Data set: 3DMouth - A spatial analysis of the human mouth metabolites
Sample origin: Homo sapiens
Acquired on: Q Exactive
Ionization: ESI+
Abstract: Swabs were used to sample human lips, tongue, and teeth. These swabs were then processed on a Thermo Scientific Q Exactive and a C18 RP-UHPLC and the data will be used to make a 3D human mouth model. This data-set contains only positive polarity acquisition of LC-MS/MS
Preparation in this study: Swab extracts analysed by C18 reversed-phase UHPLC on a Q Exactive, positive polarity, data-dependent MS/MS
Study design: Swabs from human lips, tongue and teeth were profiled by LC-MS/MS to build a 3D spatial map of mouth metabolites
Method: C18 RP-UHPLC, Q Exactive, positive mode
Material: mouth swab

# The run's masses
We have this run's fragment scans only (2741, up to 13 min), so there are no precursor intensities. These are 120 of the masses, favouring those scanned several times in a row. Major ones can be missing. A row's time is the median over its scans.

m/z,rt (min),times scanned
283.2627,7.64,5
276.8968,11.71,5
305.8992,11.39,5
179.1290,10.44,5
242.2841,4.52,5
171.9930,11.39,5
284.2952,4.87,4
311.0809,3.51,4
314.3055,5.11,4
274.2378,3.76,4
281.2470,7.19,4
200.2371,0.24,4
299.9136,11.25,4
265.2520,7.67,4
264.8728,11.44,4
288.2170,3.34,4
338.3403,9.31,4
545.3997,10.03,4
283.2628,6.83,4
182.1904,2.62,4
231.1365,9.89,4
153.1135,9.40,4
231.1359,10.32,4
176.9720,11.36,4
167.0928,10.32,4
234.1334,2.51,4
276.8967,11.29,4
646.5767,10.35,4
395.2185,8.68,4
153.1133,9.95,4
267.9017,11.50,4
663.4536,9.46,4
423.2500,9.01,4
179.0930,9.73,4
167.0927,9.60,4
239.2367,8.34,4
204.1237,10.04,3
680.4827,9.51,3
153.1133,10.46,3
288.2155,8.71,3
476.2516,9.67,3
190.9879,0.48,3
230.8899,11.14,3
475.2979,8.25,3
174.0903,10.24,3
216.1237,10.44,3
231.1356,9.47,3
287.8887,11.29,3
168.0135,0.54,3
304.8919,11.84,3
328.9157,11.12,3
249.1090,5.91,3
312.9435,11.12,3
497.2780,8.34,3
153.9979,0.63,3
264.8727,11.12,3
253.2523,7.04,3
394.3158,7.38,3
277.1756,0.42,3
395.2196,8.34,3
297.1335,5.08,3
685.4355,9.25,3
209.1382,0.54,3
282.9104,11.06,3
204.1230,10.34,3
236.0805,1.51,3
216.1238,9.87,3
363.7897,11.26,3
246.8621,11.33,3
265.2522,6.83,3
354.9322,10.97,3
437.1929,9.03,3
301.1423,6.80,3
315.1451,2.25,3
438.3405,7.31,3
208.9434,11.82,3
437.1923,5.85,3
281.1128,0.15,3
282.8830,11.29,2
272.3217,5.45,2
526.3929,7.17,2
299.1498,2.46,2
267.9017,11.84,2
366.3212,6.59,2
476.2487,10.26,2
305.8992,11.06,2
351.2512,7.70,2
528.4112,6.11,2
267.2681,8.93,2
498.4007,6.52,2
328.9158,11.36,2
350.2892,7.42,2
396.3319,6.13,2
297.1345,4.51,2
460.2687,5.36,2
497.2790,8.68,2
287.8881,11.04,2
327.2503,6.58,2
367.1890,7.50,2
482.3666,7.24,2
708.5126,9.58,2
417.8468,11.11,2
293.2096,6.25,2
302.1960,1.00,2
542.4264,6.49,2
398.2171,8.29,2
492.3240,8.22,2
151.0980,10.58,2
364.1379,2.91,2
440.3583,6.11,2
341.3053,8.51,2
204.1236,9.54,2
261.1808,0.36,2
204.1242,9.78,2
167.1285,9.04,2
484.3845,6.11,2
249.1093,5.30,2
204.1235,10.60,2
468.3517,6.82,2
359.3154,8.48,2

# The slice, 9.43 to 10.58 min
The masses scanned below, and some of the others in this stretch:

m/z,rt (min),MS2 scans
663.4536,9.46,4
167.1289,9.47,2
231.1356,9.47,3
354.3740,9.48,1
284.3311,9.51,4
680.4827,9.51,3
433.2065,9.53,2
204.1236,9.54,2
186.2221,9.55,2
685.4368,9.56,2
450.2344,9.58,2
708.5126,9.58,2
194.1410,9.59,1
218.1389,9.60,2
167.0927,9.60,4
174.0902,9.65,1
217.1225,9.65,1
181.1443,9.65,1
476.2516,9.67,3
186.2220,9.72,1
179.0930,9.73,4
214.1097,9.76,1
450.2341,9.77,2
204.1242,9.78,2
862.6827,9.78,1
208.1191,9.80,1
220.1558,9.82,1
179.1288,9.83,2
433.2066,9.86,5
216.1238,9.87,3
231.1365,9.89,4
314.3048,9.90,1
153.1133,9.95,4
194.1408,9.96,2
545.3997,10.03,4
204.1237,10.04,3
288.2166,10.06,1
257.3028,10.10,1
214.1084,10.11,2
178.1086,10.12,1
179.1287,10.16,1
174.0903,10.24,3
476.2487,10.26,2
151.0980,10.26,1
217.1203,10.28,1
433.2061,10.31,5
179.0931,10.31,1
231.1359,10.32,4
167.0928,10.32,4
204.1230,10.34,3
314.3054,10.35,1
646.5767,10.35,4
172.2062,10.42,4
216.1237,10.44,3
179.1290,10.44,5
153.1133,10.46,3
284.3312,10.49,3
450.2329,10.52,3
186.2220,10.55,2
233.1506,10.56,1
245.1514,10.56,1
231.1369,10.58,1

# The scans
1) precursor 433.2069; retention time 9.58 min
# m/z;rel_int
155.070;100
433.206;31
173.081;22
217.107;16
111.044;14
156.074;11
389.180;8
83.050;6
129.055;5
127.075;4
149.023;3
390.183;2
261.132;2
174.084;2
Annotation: [M+H]+ of C20H32O10; best candidate, uncertain: 1,4,7,14,17,20-hexaoxacyclohexacosane-8,13,21,26-tetrone, O=C1CCCCC(=O)OCCOCCOC(=O)CCCCC(=O)OCCOCCO1. (p = 0.67). Likely class: Carboxylic acids and derivatives.
Fragment ions: 433.206 precursor; 389.180 C18H29O9+ (C2H4O lost); 217.107 C10H17O5+; 173.081 C8H13O4+; 155.070 C8H11O3+; 129.055 C6H9O3+; 127.075 C7H11O2+; 111.044 C6H7O2+; 83.050 C5H7O+
Ranked candidates for C20H32O10 [M+H]+: 1,4,7,14,17,20-hexaoxacyclohexacosane-8,13,21,26-tetrone, O=C1CCCCC(=O)OCCOCCOC(=O)CCCCC(=O)OCCOCCO1: 67%; other: 33%

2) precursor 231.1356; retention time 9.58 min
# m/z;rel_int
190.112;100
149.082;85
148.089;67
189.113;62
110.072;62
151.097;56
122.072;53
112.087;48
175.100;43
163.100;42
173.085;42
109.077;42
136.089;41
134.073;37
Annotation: Tentative formulas, best first: C11H15N6+ 0.63. If C11H15N6+: fragments: 190.112 C9H12N5+, 189.113 C10H13N4+, 175.100 C9H11N4+, 173.085 C9H9N4+, 163.100 C8H11N4+, 151.097 C7H11N4+, 149.082 C7H9N4+, 148.089 C8H10N3+, 136.089 C7H10N3+, 134.073 C7H8N3+, 122.072 C6H8N3+, 112.087 C5H10N3+, 110.072 C5H8N3+, 109.077 C6H9N2+. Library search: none.

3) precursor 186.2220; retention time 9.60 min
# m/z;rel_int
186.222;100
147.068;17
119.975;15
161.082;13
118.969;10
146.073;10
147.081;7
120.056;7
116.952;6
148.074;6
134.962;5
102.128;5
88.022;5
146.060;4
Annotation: Best ion formula, uncertain: C12H28N+. Possibly formed in the source.

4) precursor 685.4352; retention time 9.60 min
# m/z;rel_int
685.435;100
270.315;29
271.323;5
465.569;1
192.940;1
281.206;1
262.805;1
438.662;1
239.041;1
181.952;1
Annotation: The ion is C42H63NaO4P+. Another ion of the same compound would help confirm this.

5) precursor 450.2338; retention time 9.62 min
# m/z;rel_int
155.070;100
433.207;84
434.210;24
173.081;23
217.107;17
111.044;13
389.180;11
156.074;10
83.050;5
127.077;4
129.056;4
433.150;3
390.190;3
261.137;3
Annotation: [M+NH4]+ of C20H32O10, probably 1,4,7,14,17,20-hexaoxacyclohexacosane-8,13,21,26-tetrone, O=C1CCCCC(=O)OCCOCCOC(=O)CCCCC(=O)OCCOCCO1. (p = 0.74). Likely class: Carboxylic acids and derivatives.
Fragment ions: 433.207 C20H33O10+ (NH3 lost); 389.180 C18H29O9+ (C2H7NO lost); 217.107 C10H17O5+; 173.081 C8H13O4+; 155.070 C8H11O3+; 111.044 C6H7O2+; 83.050 C5H7O+
Ranked candidates for C20H32O10 [M+NH4]+: 1,4,7,14,17,20-hexaoxacyclohexacosane-8,13,21,26-tetrone, O=C1CCCCC(=O)OCCOCCOC(=O)CCCCC(=O)OCCOCCO1: 74%; other: 26%

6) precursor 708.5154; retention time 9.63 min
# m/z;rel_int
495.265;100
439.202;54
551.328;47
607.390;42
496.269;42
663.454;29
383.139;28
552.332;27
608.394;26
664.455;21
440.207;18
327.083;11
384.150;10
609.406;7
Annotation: Tentative formulas, best first: C37H75NO9P+ 0.17. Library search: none.

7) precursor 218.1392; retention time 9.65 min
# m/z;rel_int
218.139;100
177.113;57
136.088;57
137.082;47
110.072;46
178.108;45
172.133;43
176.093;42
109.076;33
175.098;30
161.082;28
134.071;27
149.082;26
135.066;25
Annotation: Best ion formula, uncertain: C10H20NO4+. (p = 0.85).
Fragment ions: 218.139 precursor; 178.108 C7H16NO4+ (C3H4 lost); 177.113 C8H17O4+ (C2H3N lost); 176.093 C7H14NO4+ (C3H6 lost); 175.098 C8H15O4+ (C2H5N lost); 172.133 C9H18NO2+ (CH2O2 lost); 161.082 C7H13O4+ (C3H7N lost); 149.082 C6H13O4+ (C4H7N lost); 137.082 C5H13O4+ (C5H7N lost); 135.066 C5H11O4+ (C5H9N lost)

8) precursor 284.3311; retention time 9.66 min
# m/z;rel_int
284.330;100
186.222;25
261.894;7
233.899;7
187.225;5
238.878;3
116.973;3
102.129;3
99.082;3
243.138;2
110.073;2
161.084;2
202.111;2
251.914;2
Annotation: Best ion formula, uncertain: C19H42N+. A better scan would help confirm this. (p = 0.81).
Fragment ions: 284.330 precursor; 186.222 C12H28N+ (C7H14 lost); 102.129 C6H16N+

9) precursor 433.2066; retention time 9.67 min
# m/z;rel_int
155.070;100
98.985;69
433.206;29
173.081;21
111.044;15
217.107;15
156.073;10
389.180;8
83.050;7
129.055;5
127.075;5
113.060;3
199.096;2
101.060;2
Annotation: [M+H]+ of C20H32O10; best candidate, uncertain: 1,4,7,14,17,20-hexaoxacyclohexacosane-8,13,21,26-tetrone, O=C1CCCCC(=O)OCCOCCOC(=O)CCCCC(=O)OCCOCCO1. (p = 0.64). Likely class: Carboxylic acids and derivatives.
Fragment ions: 433.206 precursor; 389.180 C18H29O9+ (C2H4O lost); 217.107 C10H17O5+; 173.081 C8H13O4+; 155.070 C8H11O3+; 129.055 C6H9O3+; 127.075 C7H11O2+; 111.044 C6H7O2+; 83.050 C5H7O+
Ranked candidates for C20H32O10 [M+H]+: 1,4,7,14,17,20-hexaoxacyclohexacosane-8,13,21,26-tetrone, O=C1CCCCC(=O)OCCOCCOC(=O)CCCCC(=O)OCCOCCO1: 64%; other: 36%

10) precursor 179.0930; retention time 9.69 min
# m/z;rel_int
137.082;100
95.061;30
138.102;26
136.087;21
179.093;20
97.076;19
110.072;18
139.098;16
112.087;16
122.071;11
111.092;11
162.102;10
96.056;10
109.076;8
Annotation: Ion C8H11N4O+, likely [M+H]+ of C8H10N4O; structure open. (p = 0.82).
Fragment ions: 179.093 precursor; 137.082 C6H9N4+ (C2H2O lost); 136.087 C7H10N3+ (HNCO lost); 122.071 C6H8N3+ (C2H3NO lost); 112.087 C5H10N3+ (C3HNO lost); 111.092 C6H11N2+ (C2N2O lost); 110.072 C5H8N3+ (C3H3NO lost); 109.076 C6H9N2+ (C2H2N2O lost); 97.076 C5H9N2+ (C3H2N2O lost); 96.056 C4H6N3+ (C4H5NO lost); 95.061 C5H7N2+ (C3H4N2O lost)

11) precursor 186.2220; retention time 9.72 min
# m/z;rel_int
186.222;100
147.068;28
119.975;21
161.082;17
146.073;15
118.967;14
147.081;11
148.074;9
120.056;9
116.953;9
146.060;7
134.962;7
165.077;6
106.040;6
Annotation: Best ion formula, uncertain: C12H28N+. Possibly formed in the source. Much of the strong signal is not assigned to this ion.

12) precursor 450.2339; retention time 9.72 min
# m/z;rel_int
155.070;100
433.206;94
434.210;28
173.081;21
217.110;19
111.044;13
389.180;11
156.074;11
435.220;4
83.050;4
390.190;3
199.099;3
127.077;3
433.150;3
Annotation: [M+NH4]+ of C20H32O10, probably 1,4,7,14,17,20-hexaoxacyclohexacosane-8,13,21,26-tetrone, O=C1CCCCC(=O)OCCOCCOC(=O)CCCCC(=O)OCCOCCO1. (p = 0.74).
Fragment ions: 433.206 C20H33O10+ (NH3 lost); 389.180 C18H29O9+ (C2H7NO lost); 173.081 C8H13O4+; 155.070 C8H11O3+; 111.044 C6H7O2+
Ranked candidates for C20H32O10 [M+NH4]+: 1,4,7,14,17,20-hexaoxacyclohexacosane-8,13,21,26-tetrone, O=C1CCCCC(=O)OCCOCCOC(=O)CCCCC(=O)OCCOCCO1: 74%; other: 26%

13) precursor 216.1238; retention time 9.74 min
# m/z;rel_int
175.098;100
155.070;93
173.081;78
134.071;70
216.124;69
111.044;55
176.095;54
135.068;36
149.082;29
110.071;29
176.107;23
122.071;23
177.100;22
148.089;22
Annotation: Best ion formula, uncertain: C11H14N5+. Another ion of the same compound would help confirm this. (p = 0.84).
Fragment ions: 216.124 precursor; 176.095 C8H10N5+ (C3H4 lost); 175.098 C9H11N4+ (C2H3N lost); 149.082 C7H9N4+ (C4H5N lost); 148.089 C8H10N3+ (C3H4N2 lost); 135.068 C6H7N4+ (C5H7N lost); 134.071 C7H8N3+ (C4H6N2 lost); 122.071 C6H8N3+ (C5H6N2 lost); 110.071 C5H8N3+

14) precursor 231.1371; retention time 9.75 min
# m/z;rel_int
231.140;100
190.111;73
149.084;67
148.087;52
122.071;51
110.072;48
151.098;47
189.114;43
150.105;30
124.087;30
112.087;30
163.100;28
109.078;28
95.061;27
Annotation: Tentative formulas, best first: C11H15N6+ 0.50. If C11H15N6+: fragment formulas: 190.111 C9H12N5+, 189.114 C10H13N4+, 163.100 C8H11N4+, 151.098 C7H11N4+, 150.105 C8H12N3+, 149.084 C7H9N4+, 148.087 C8H10N3+, 124.087 C6H10N3+, 122.071 C6H8N3+, 112.087 C5H10N3+, 110.072 C5H8N3+, 109.078 C6H9N2+, 95.061 C5H7N2+. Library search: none.

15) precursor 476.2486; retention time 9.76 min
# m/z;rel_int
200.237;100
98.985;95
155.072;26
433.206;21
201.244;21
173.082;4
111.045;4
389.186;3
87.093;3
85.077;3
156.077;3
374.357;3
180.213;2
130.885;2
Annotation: Tentative formulas, best first: C20H39NNaO10+ 0.10. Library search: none.

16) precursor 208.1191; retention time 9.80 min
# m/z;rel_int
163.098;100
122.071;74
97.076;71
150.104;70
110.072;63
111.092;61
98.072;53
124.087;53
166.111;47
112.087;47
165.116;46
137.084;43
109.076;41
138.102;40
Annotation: The ion is C9H14N5O+. Another ion of the same compound would help confirm this. (p = 0.94).
Fragment ions: 165.116 C8H13N4+ (HNCO lost); 163.098 C8H11N4+ (CH3NO lost); 150.104 C8H12N3+ (CH2N2O lost); 138.102 C7H12N3+ (C2H2N2O lost); 137.084 C6H9N4+ (C3H5NO lost); 124.087 C6H10N3+ (C3H4N2O lost); 122.071 C6H8N3+ (C3H6N2O lost); 112.087 C5H10N3+ (C4H4N2O lost); 111.092 C6H11N2+ (C3H3N3O lost); 110.072 C5H8N3+ (C4H6N2O lost); 109.076 C6H9N2+ (C3H5N3O lost); 98.072 C4H8N3+; 97.076 C5H9N2+

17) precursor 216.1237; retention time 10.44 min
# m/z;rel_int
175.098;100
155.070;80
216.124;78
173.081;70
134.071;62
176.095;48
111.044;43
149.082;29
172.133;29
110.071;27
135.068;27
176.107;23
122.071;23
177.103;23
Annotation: Best ion formula, uncertain: C11H14N5+. Another ion of the same compound would help confirm this. (p = 0.82).
Fragment ions: 216.124 precursor; 176.095 C8H10N5+ (C3H4 lost); 175.098 C9H11N4+ (C2H3N lost); 149.082 C7H9N4+ (C4H5N lost); 135.068 C6H7N4+ (C5H7N lost); 134.071 C7H8N3+ (C4H6N2 lost); 122.071 C6H8N3+ (C5H6N2 lost); 110.071 C5H8N3+

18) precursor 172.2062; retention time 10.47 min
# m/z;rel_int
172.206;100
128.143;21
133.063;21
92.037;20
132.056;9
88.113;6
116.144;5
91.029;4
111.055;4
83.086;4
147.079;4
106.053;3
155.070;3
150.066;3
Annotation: Best ion formula, uncertain: C11H26N+. The call may need more than this one scan.

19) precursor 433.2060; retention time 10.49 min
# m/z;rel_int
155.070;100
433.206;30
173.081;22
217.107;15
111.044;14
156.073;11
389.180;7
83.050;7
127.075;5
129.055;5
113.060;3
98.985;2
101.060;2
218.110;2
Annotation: [M+H]+ of C20H32O10; best candidate, uncertain: 1,4,7,14,17,20-hexaoxacyclohexacosane-8,13,21,26-tetrone, O=C1CCCCC(=O)OCCOCCOC(=O)CCCCC(=O)OCCOCCO1. (p = 0.67). Likely class: Carboxylic acids and derivatives.
Fragment ions: 433.206 precursor; 389.180 C18H29O9+ (C2H4O lost); 217.107 C10H17O5+; 173.081 C8H13O4+; 155.070 C8H11O3+; 129.055 C6H9O3+; 127.075 C7H11O2+; 111.044 C6H7O2+; 83.050 C5H7O+
Ranked candidates for C20H32O10 [M+H]+: 1,4,7,14,17,20-hexaoxacyclohexacosane-8,13,21,26-tetrone, O=C1CCCCC(=O)OCCOCCOC(=O)CCCCC(=O)OCCOCCO1: 67%; other: 33%

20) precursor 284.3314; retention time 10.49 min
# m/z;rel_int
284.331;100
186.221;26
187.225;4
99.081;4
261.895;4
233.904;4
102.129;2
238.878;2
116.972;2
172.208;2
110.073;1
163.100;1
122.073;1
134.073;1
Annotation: Best ion formula, uncertain: C19H42N+. A better scan would help confirm this. (p = 0.81).
Fragment ions: 284.331 precursor; 186.221 C12H28N+ (C7H14 lost); 172.208 C11H26N+; 102.129 C6H16N+

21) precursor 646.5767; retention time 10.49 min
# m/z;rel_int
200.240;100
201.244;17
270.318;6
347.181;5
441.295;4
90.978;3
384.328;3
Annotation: Best ion formula, uncertain: C41H76NO4+. A better scan would help confirm this. (p = 0.70).
Fragment ions: 270.318 C18H40N+; 200.240 C13H30N+

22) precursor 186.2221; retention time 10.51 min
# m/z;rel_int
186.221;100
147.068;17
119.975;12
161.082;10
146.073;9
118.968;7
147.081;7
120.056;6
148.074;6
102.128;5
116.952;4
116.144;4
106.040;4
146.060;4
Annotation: Best ion formula, uncertain: C12H28N+. Possibly formed in the source.

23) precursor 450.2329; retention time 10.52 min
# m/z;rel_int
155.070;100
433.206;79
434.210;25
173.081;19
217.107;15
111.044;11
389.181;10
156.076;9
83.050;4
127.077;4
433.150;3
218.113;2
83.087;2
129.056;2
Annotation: [M+NH4]+ of C20H32O10, probably 1,4,7,14,17,20-hexaoxacyclohexacosane-8,13,21,26-tetrone, O=C1CCCCC(=O)OCCOCCOC(=O)CCCCC(=O)OCCOCCO1. (p = 0.74).
Fragment ions: 433.206 C20H33O10+ (NH3 lost); 389.181 C18H29O9+ (C2H7NO lost); 217.107 C10H17O5+; 173.081 C8H13O4+; 155.070 C8H11O3+; 111.044 C6H7O2+; 83.050 C5H7O+
Ranked candidates for C20H32O10 [M+NH4]+: 1,4,7,14,17,20-hexaoxacyclohexacosane-8,13,21,26-tetrone, O=C1CCCCC(=O)OCCOCCOC(=O)CCCCC(=O)OCCOCCO1: 74%; other: 26%

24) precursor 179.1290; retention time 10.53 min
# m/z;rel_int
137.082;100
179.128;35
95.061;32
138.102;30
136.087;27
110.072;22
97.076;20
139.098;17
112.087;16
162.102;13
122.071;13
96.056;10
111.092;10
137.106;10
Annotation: The ion is C9H15N4+. A better scan would help confirm this. (p = 0.98).
Fragment ions: 179.128 precursor; 162.102 C9H12N3+ (NH3 lost); 139.098 C6H11N4+ (C3H4 lost); 138.102 C7H12N3+ (C2H3N lost); 137.106 C8H13N2+ (CH2N2 lost); 137.082 C6H9N4+ (C3H6 lost); 136.087 C7H10N3+ (C2H5N lost); 122.071 C6H8N3+ (C3H7N lost); 112.087 C5H10N3+ (C4H5N lost); 111.092 C6H11N2+ (C3H4N2 lost); 110.072 C5H8N3+ (C4H7N lost); 97.076 C5H9N2+ (C4H6N2 lost); 96.056 C4H6N3+ (C5H9N lost); 95.061 C5H7N2+ (C4H8N2 lost)

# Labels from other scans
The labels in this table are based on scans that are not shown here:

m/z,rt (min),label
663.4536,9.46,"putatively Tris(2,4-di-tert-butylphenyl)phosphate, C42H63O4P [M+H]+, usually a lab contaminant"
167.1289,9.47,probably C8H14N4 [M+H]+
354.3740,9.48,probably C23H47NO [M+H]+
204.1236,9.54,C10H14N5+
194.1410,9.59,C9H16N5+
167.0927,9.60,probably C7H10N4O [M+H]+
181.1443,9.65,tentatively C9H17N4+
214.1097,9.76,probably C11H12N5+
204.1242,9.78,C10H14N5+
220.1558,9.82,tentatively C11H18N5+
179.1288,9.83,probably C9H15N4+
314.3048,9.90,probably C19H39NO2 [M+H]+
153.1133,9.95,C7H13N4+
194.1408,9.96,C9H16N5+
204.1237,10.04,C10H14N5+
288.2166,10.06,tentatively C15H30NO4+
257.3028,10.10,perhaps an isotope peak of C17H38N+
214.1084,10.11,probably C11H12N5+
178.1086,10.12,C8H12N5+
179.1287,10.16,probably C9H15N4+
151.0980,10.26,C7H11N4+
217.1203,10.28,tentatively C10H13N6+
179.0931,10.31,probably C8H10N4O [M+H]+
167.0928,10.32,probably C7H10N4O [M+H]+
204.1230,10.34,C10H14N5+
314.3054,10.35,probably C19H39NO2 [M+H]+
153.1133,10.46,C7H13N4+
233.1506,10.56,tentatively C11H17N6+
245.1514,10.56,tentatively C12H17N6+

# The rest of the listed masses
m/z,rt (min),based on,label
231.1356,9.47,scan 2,not assigned
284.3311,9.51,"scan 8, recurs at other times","tentatively C19H42N+ (perhaps background, or a peak's tail)"
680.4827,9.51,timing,"probably [M+NH4]+ of the molecule that gives 663.4536 (putatively Tris(2,4-di-tert-butylphenyl)phosphate), usually a lab contaminant"
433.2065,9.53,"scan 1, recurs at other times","tentatively 1,4,7,14,17,20-hexaoxacyclohexacosane-8,13,21,26-tetrone, C20H32O10 [M+H]+, usually a lab contaminant (perhaps background, or a peak's tail)"
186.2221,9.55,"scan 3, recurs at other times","tentatively C12H28N+ (perhaps background, or a peak's tail)"
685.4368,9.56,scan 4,probably C42H63NaO4P+
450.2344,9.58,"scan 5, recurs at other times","likely 1,4,7,14,17,20-hexaoxacyclohexacosane-8,13,21,26-tetrone, C20H32O10 [M+NH4]+, usually a lab contaminant (perhaps background, or a peak's tail)"
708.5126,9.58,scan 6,not assigned
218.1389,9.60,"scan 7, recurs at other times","tentatively C10H20NO4+ (perhaps background, or a peak's tail)"
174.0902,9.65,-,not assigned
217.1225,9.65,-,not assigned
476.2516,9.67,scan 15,not assigned
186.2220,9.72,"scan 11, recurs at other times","tentatively C12H28N+ (the spectrum may be mixed) (perhaps background, or a peak's tail)"
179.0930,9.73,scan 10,probably C8H10N4O [M+H]+
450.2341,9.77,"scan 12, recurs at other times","likely 1,4,7,14,17,20-hexaoxacyclohexacosane-8,13,21,26-tetrone, C20H32O10 [M+NH4]+, usually a lab contaminant (perhaps background, or a peak's tail)"
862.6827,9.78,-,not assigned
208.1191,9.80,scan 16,probably C9H14N5O+
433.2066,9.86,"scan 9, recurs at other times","tentatively 1,4,7,14,17,20-hexaoxacyclohexacosane-8,13,21,26-tetrone, C20H32O10 [M+H]+, usually a lab contaminant (perhaps background, or a peak's tail)"
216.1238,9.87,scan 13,tentatively C11H14N5+
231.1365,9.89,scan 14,not assigned
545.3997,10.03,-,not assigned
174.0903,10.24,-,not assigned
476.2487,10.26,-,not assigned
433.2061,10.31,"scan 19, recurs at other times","tentatively 1,4,7,14,17,20-hexaoxacyclohexacosane-8,13,21,26-tetrone, C20H32O10 [M+H]+, usually a lab contaminant (perhaps background, or a peak's tail)"
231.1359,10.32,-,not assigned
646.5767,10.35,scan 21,tentatively C41H76NO4+
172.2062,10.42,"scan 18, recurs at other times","tentatively C11H26N+ (perhaps background, or a peak's tail)"
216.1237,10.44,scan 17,tentatively C11H14N5+
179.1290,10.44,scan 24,probably C9H15N4+
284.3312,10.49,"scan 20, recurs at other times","tentatively C19H42N+ (perhaps background, or a peak's tail)"
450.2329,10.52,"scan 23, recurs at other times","likely 1,4,7,14,17,20-hexaoxacyclohexacosane-8,13,21,26-tetrone, C20H32O10 [M+NH4]+, usually a lab contaminant (perhaps background, or a peak's tail)"
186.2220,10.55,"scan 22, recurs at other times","tentatively C12H28N+ (perhaps background, or a peak's tail)"
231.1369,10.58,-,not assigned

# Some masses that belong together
- At 9.46 min, 2 masses probably come from one molecule, putatively Tris(2,4-di-tert-butylphenyl)phosphate (C42H63O4P), usually a lab contaminant: 663.4536 [M+H]+ and 680.4827 [M+NH4]+.